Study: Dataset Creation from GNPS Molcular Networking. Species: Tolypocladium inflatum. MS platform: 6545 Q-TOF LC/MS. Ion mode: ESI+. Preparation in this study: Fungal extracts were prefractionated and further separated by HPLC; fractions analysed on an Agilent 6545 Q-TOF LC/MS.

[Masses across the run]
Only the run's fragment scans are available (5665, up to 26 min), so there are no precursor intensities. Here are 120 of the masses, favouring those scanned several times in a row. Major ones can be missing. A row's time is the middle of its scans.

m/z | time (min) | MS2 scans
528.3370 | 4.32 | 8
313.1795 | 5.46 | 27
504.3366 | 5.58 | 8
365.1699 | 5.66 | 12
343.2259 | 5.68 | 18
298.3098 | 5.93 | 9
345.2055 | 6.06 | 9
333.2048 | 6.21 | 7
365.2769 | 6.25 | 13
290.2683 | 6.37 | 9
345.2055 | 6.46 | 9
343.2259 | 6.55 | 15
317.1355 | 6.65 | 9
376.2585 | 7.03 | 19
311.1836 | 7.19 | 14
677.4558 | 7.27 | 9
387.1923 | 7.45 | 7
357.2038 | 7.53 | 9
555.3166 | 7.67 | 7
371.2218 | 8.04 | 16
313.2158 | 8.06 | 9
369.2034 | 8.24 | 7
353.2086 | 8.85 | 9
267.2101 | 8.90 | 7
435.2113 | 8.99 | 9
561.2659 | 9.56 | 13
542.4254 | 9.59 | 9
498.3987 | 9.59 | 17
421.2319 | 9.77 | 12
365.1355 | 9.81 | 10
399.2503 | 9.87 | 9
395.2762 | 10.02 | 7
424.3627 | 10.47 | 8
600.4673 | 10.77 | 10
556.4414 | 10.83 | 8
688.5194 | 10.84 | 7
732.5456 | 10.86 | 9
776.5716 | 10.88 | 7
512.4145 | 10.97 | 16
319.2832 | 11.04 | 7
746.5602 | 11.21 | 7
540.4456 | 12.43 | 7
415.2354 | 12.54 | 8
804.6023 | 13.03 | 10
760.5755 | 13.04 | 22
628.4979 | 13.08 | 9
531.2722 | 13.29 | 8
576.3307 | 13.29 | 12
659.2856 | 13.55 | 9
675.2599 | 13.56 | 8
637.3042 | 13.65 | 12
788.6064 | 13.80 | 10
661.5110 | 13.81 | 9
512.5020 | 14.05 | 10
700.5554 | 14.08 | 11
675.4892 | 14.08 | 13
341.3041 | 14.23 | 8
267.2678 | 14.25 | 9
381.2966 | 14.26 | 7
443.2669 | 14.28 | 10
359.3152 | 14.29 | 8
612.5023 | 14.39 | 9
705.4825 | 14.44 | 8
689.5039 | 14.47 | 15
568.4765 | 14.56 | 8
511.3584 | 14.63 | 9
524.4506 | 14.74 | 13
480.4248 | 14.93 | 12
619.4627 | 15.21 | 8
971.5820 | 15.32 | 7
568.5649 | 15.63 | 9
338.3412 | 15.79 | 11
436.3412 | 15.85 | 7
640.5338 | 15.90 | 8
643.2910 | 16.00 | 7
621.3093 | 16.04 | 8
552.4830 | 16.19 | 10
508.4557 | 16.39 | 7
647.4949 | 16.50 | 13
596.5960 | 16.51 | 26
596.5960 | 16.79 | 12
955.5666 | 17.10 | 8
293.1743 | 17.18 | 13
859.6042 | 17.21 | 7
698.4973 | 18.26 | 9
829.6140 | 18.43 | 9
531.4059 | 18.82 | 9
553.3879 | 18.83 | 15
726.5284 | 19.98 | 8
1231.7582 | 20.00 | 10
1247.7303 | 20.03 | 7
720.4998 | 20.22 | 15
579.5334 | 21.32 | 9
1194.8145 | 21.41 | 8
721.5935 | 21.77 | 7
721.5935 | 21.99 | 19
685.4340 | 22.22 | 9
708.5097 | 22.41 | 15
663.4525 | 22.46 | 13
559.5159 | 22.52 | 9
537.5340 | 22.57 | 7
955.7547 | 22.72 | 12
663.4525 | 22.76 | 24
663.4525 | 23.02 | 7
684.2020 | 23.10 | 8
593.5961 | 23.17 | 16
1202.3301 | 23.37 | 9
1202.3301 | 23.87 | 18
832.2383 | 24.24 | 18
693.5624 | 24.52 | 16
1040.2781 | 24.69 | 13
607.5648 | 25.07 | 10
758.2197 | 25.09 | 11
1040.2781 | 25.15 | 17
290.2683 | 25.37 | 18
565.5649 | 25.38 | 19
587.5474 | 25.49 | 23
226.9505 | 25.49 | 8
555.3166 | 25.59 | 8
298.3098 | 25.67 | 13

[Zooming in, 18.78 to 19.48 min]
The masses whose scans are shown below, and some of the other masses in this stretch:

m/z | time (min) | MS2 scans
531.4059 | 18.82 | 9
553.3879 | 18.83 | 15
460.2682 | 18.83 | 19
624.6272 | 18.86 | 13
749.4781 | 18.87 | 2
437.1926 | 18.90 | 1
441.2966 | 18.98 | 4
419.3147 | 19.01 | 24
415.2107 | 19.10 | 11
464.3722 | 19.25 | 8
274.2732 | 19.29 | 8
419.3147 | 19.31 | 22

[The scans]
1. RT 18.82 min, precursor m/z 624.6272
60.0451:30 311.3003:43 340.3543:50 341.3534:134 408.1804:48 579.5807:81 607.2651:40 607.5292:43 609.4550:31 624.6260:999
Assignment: The ion is C40H82NO3+. A better scan would help confirm this.

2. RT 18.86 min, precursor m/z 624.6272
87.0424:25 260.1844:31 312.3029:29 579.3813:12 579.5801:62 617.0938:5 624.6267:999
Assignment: The ion is C40H82NO3+. A better scan would help confirm this.

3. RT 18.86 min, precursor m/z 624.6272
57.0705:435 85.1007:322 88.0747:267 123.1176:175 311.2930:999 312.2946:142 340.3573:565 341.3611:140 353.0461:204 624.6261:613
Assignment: Fragment formulas: 340.3573 C22H46NO+, 311.2930 C20H39O2+, 123.1176 C9H15+, 88.0747 C4H10NO+, 85.1007 C6H13+, 57.0705 C4H9+. Tentatively 2-[2-hydroxyethyl(octadecyl)amino]ethyl octadecanoate, CCCCCCCCCCCCCCCCCCN(CCO)CCOC(=O)CCCCCCCCCCCCCCCCC or a related isomer (C40H81NO3, [M+H]+). Class: Fatty Acyls.

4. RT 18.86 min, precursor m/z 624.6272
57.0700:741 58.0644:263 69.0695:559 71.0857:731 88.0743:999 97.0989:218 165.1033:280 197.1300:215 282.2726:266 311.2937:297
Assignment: Ion formula probably C40H82NO3+. A better scan would help confirm this.

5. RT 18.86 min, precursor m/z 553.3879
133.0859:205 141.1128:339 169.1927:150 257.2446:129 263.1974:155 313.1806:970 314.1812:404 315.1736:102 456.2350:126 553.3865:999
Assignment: Fragments: 313.1806 C15H30NaO3S+, 263.1974 C15H28NaO2+. Ion formula probably C30H58NaO5S+.
Chance of each structure for C30H58O5S [M+Na]+: Didodecyl 3,3'-sulphinylbispropionate, CCCCCCCCCCCCOC(=O)CC[S+]([O-])CCC(=O)OCCCCCCCCCCCC 37%; not listed 63%

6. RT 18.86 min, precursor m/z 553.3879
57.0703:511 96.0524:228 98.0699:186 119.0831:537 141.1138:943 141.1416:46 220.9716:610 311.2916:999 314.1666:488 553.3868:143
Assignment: Ion formula probably C30H58NaO5S+. A better scan would help confirm this.

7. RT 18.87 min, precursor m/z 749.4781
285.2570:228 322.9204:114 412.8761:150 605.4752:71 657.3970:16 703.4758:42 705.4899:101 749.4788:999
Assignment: Mass differences fit CO2 to 705.4899, CH2O2 to 703.4758. No confident formula. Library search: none.

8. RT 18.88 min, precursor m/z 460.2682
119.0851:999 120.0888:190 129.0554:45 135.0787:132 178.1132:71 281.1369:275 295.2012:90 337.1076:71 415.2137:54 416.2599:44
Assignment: The ion is C26H38NO6+. A better scan would help confirm this.

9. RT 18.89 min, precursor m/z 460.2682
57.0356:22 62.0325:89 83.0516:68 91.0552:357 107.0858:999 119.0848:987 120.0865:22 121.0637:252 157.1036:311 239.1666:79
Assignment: The ion is C26H38NO6+. A better scan would help confirm this.

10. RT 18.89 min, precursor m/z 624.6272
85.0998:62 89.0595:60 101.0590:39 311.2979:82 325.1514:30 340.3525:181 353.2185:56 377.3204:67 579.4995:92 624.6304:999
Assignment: The ion is C40H82NO3+. A better scan would help confirm this.

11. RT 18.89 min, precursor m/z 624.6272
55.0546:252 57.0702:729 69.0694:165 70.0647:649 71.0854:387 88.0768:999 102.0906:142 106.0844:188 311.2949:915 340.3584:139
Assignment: Peaks explained: 311.2949 C20H39O2+, 57.0702 C4H9+. The ion is C40H82NO3+. Class: Fatty Acyls.
Chance of each structure for C40H81NO3 [M+H]+: 2-[2-hydroxyethyl(octadecyl)amino]ethyl octadecanoate, CCCCCCCCCCCCCCCCCCN(CCO)CCOC(=O)CCCCCCCCCCCCCCCCC 48%; not listed 52%

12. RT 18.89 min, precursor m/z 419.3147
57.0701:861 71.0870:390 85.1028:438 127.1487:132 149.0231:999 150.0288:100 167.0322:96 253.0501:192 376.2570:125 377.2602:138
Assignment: Tentatively Diisononyl phthalate, CC(C)CCCCCCOC(=O)c1ccccc1C(=O)OCCCCCCC(C)C or a related isomer (C26H42O4, [M+H]+). Class: Benzene and substituted derivatives. A better scan would help confirm this.

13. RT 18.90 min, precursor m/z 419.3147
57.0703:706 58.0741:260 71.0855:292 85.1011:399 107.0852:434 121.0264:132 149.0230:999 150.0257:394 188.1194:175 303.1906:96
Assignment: By mass alone: 107.0852 C8H11+, 85.1011 C6H13+, 71.0855 C5H11+, 57.0703 C4H9+. No confident formula. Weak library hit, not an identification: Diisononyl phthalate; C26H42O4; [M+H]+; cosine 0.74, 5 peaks.

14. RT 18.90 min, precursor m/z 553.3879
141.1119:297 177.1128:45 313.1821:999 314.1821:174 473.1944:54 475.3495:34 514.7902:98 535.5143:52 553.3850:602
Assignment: Ion formula probably C30H58NaO5S+. A better scan would help confirm this.
Chance of each structure for C30H58O5S [M+Na]+: Didodecyl 3,3'-sulphinylbispropionate, CCCCCCCCCCCCOC(=O)CC[S+]([O-])CCC(=O)OCCCCCCCCCCCC 24%; not listed 76%

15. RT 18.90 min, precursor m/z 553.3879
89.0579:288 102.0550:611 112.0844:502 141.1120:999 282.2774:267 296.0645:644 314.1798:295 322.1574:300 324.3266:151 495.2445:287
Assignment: Ion formula probably C30H58NaO5S+. A better scan would help confirm this.

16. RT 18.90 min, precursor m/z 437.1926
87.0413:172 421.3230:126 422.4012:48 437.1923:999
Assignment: Ion formula probably C24H30NaO6+. A better scan would help confirm this.

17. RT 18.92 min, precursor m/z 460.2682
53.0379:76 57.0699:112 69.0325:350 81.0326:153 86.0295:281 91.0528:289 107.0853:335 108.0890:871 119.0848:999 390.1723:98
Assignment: The ion is C26H38NO6+. A better scan would help confirm this.

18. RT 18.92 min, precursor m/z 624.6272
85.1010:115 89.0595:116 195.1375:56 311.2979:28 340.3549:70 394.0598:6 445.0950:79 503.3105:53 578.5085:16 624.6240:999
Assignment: Tentatively 2-[2-hydroxyethyl(octadecyl)amino]ethyl octadecanoate, CCCCCCCCCCCCCCCCCCN(CCO)CCOC(=O)CCCCCCCCCCCCCCCCC or a related isomer (C40H81NO3, [M+H]+). Class: Fatty Acyls. A better scan would help confirm this.

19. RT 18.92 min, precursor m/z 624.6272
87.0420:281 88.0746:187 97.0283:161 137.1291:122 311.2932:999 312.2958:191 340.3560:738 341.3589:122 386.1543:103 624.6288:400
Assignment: Fragments: 340.3560 C22H46NO+, 311.2932 C20H39O2+. Tentatively 2-[2-hydroxyethyl(octadecyl)amino]ethyl octadecanoate, CCCCCCCCCCCCCCCCCCN(CCO)CCOC(=O)CCCCCCCCCCCCCCCCC or a related isomer (C40H81NO3, [M+H]+). Class: Fatty Acyls.

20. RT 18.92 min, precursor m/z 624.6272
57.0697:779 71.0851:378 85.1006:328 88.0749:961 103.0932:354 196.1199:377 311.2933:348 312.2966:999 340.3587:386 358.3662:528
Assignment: Assigned ions: 358.3662 C22H48NO2+, 340.3587 C22H46NO+, 311.2933 C20H39O2+, 88.0749 C4H10NO+, 71.0851 C5H11+, 57.0697 C4H9+. The ion is C40H82NO3+. Class: Fatty Acyls.
Chance of each structure for C40H81NO3 [M+H]+: 2-[2-hydroxyethyl(octadecyl)amino]ethyl octadecanoate, CCCCCCCCCCCCCCCCCCN(CCO)CCOC(=O)CCCCCCCCCCCCCCCCC 48%; not listed 52%

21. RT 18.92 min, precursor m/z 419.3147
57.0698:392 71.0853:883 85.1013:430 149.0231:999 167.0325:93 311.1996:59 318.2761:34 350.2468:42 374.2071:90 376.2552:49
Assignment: Candidate ion formulas, none certain: C26H43O4+, score 0.70. If right, neutral C26H42O4, [M+H]+. If C26H43O4+: peaks explained: 149.0231 C8H5O3+, 85.1013 C6H13+, 71.0853 C5H11+. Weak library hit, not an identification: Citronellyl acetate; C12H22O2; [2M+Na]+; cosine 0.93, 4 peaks.

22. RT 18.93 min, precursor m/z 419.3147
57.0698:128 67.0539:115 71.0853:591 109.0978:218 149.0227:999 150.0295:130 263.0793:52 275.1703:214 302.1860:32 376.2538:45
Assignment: Candidate ion formulas, none certain: C26H43O4+, score 0.52. If right, neutral C26H42O4, [M+H]+. If C26H43O4+: fragments: 149.0227 C8H5O3+, 71.0853 C5H11+, 67.0539 C5H7+, 57.0698 C4H9+. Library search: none.

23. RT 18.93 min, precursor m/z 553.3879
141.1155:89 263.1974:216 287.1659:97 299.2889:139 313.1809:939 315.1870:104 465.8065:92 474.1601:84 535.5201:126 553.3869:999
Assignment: Ion formula probably C30H58NaO5S+. A better scan would help confirm this.
Chance of each structure for C30H58O5S [M+Na]+: Didodecyl 3,3'-sulphinylbispropionate, CCCCCCCCCCCCOC(=O)CC[S+]([O-])CCC(=O)OCCCCCCCCCCCC 24%; not listed 76%

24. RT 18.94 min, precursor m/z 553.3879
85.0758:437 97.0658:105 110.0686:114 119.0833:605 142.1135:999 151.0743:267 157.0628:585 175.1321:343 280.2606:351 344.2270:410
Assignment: Ion formula probably C30H58NaO5S+. A better scan would help confirm this. Some main peaks are unassigned, so the spectrum may be mixed.

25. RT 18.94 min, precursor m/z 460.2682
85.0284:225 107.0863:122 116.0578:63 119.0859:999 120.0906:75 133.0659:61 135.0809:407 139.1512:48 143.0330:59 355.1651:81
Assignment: The ion is C26H38NO6+. A better scan would help confirm this.

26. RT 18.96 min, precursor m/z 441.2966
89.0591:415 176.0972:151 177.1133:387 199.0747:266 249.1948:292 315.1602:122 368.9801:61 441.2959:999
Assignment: The ion is C26H42NaO4+. This ion alone may not settle the call.

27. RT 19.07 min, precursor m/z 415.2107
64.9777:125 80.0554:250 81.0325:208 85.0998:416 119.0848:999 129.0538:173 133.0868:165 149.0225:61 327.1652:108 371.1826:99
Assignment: Peaks explained: 119.0848 C9H11+, 81.0325 C5H5O+. Ion formula probably C24H31O6+.

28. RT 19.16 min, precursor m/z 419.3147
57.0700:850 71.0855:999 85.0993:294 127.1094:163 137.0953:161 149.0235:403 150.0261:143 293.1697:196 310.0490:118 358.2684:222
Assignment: Likely formula C26H42O4 ([M+H]+, ion C26H43O4+). Class: Benzene and substituted derivatives. A better scan would help confirm this.
Chance of each structure for C26H42O4 [M+H]+: Bis(3,5,5-trimethylhexyl) phthalate, CC(CCOC(=O)c1ccccc1C(=O)OCCC(C)CC(C)(C)C)CC(C)(C)C 12%; Diisononyl phthalate, CC(C)CCCCCCOC(=O)c1ccccc1C(=O)OCCCCCCC(C)C 11%; CC(C)CCCCCCCOC(=O)c1ccccc1C(=O)OCCCCCC(C)C 3%; not listed 74%

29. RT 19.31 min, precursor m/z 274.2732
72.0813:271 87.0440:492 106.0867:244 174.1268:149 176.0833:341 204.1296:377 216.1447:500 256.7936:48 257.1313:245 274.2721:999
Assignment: Fragment formulas: 106.0867 C4H12NO2+, 87.0440 C4H7O2+, 72.0813 C4H10N+. Ion formula probably C16H36NO2+.

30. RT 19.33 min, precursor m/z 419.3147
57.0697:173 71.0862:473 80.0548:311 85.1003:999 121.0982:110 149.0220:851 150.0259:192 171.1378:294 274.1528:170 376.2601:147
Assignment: Likely formula C26H42O4 ([M+H]+, ion C26H43O4+). Class: Benzene and substituted derivatives. A better scan would help confirm this.
Chance of each structure for C26H42O4 [M+H]+: Bis(3,5,5-trimethylhexyl) phthalate, CC(CCOC(=O)c1ccccc1C(=O)OCCC(C)CC(C)(C)C)CC(C)(C)C 12%; Diisononyl phthalate, CC(C)CCCCCCOC(=O)c1ccccc1C(=O)OCCCCCCC(C)C 11%; CC(C)CCCCCCCOC(=O)c1ccccc1C(=O)OCCCCCC(C)C 3%; not listed 74%

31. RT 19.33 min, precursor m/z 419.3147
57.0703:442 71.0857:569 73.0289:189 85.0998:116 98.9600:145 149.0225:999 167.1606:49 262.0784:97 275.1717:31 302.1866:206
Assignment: By mass alone: 73.0289 C3H5O2+, 71.0857 C5H11+, 57.0703 C4H9+. Candidate ion formulas, none certain: C26H43O4+, score 0.70. If right, neutral C26H42O4, [M+H]+. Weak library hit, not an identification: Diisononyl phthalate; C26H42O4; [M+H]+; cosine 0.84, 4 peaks.

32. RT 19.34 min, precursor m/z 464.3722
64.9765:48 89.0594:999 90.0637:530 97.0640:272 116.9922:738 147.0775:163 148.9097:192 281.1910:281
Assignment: Ion formula probably C28H50NO4+. Some main peaks are unassigned, so the spectrum may be mixed.

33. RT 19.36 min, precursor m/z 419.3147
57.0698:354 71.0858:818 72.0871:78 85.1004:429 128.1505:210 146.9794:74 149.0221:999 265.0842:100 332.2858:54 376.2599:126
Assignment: Candidate ion formulas, none certain: C26H43O4+, score 0.74. If right, neutral C26H42O4, [M+H]+. If C26H43O4+: assigned ions: 149.0221 C8H5O3+, 85.1004 C6H13+, 71.0858 C5H11+, 57.0698 C4H9+. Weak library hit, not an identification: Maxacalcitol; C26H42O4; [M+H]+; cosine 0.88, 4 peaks.

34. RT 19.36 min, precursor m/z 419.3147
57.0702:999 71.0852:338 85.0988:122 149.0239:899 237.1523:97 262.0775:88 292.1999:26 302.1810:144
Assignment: By mass alone: 71.0852 C5H11+, 57.0702 C4H9+. Candidate ion formulas, none certain: C26H43O4+, score 0.69. If right, neutral C26H42O4, [M+H]+. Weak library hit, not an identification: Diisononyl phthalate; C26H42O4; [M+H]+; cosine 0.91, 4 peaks.

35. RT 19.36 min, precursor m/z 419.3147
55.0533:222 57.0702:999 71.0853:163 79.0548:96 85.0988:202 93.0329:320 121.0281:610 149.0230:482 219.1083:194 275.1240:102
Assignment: Assigned product ions: 149.0230 C8H5O3+, 121.0281 C7H5O2+, 57.0702 C4H9+. C26H42O4, [M+H]+: Diisononyl phthalate or an isomer (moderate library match). CC(C)CCCCCCOC(=O)c1ccccc1C(=O)OCCCCCCC(C)C. Class: Benzenoids > Benzene and substituted derivatives.

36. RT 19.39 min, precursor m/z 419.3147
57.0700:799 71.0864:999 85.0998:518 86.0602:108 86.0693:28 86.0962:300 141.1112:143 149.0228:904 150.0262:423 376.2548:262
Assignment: By mass alone: 86.0962 C5H12N+, 86.0602 C4H8NO+, 71.0864 C5H11+, 57.0700 C4H9+. Possible markers: 86.0962 (leucine or isoleucine immonium). No confident formula. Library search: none.

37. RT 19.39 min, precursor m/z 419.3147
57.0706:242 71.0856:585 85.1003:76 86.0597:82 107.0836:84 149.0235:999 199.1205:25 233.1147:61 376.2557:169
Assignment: By mass alone: 86.0597 C4H8NO+, 85.1003 C6H13+, 71.0856 C5H11+, 57.0706 C4H9+. No confident formula. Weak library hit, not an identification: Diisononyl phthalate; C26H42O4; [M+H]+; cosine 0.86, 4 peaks.

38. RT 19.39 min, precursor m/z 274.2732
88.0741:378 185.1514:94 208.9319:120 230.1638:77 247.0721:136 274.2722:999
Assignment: The ion is C16H36NO2+. A better scan would help confirm this.

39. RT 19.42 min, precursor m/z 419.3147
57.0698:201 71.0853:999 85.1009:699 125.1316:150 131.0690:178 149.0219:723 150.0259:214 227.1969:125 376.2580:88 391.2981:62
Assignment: By mass alone: 125.1316 C9H17+, 85.1009 C6H13+, 71.0853 C5H11+, 57.0698 C4H9+. No confident formula. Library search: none.

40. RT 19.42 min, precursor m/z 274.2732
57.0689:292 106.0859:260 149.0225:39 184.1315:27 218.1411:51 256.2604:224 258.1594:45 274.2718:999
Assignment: Assigned ions: 106.0859 C4H12NO2+, 57.0689 C4H9+. Tentatively Lauryldiethanolamine, CCCCCCCCCCCCN(CCO)CCO or a related isomer (C16H35NO2, [M+H]+).

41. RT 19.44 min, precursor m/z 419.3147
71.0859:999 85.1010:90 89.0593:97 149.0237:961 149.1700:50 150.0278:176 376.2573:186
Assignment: Candidate ion formulas, none certain: C26H43O4+, score 0.74. If right, neutral C26H42O4, [M+H]+. If C26H43O4+: assigned ions: 149.0237 C8H5O3+, 71.0859 C5H11+. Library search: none.

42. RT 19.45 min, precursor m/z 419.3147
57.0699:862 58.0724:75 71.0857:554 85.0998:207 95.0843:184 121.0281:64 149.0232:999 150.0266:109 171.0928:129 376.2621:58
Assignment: Fragments: 149.0232 C8H5O3+, 71.0857 C5H11+, 57.0699 C4H9+. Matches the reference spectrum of Diisononyl phthalate. Formula C26H42O4, ion [M+H]+, structure C(CCCOC(=O)c1ccccc1C(=O)OCCCCCCC(C)C)CCC(C)C. Alternative with the same formula: Maxacalcitol (C=C1C(=CC=C2CCCC3(C)C2CCC3C(C)OCCC(C)(C)O)CC(O)CC1O). Compound class: Benzene and substituted derivatives.

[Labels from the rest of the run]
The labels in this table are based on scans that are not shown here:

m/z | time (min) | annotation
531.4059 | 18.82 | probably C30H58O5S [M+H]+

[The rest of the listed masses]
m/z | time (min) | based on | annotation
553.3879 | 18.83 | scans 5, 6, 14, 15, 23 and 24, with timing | probably [M+Na]+ of the molecule that gives 531.4059 (C30H58O5S)
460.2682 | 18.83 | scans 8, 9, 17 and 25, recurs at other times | probably C26H38NO6+ (perhaps background, or a peak's tail)
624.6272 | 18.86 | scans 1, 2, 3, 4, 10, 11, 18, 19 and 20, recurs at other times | tentatively 2-[2-hydroxyethyl(octadecyl)amino]ethyl octadecanoate or an isomer, C40H81NO3 [M+H]+, usually a lab contaminant (perhaps background, or a peak's tail)
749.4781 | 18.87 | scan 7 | unlabelled
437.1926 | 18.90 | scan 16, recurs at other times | tentatively C24H30NaO6+ (perhaps background, or a peak's tail)
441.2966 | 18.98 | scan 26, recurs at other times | probably C26H42NaO4+ (perhaps background, or a peak's tail)
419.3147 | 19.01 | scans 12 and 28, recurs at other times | tentatively Diisononyl phthalate or an isomer, C26H42O4 [M+H]+, usually a lab contaminant (perhaps background, or a peak's tail)
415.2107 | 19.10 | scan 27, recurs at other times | tentatively C24H31O6+ (perhaps background, or a peak's tail)
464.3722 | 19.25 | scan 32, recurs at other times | tentatively C28H50NO4+ (the spectrum may be mixed) (perhaps background, or a peak's tail)
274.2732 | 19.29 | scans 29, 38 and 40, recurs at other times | tentatively Lauryldiethanolamine or an isomer, C16H35NO2 [M+H]+, usually a lab contaminant (perhaps background, or a peak's tail)
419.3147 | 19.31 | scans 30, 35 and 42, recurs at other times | putatively Diisononyl phthalate or an isomer, C26H42O4 [M+H]+, usually a lab contaminant (perhaps background, or a peak's tail)

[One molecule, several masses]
- At 18.82 min, 2 masses probably come from one molecule, C30H58O5S: 531.4059 [M+H]+ and 553.3879 [M+Na]+.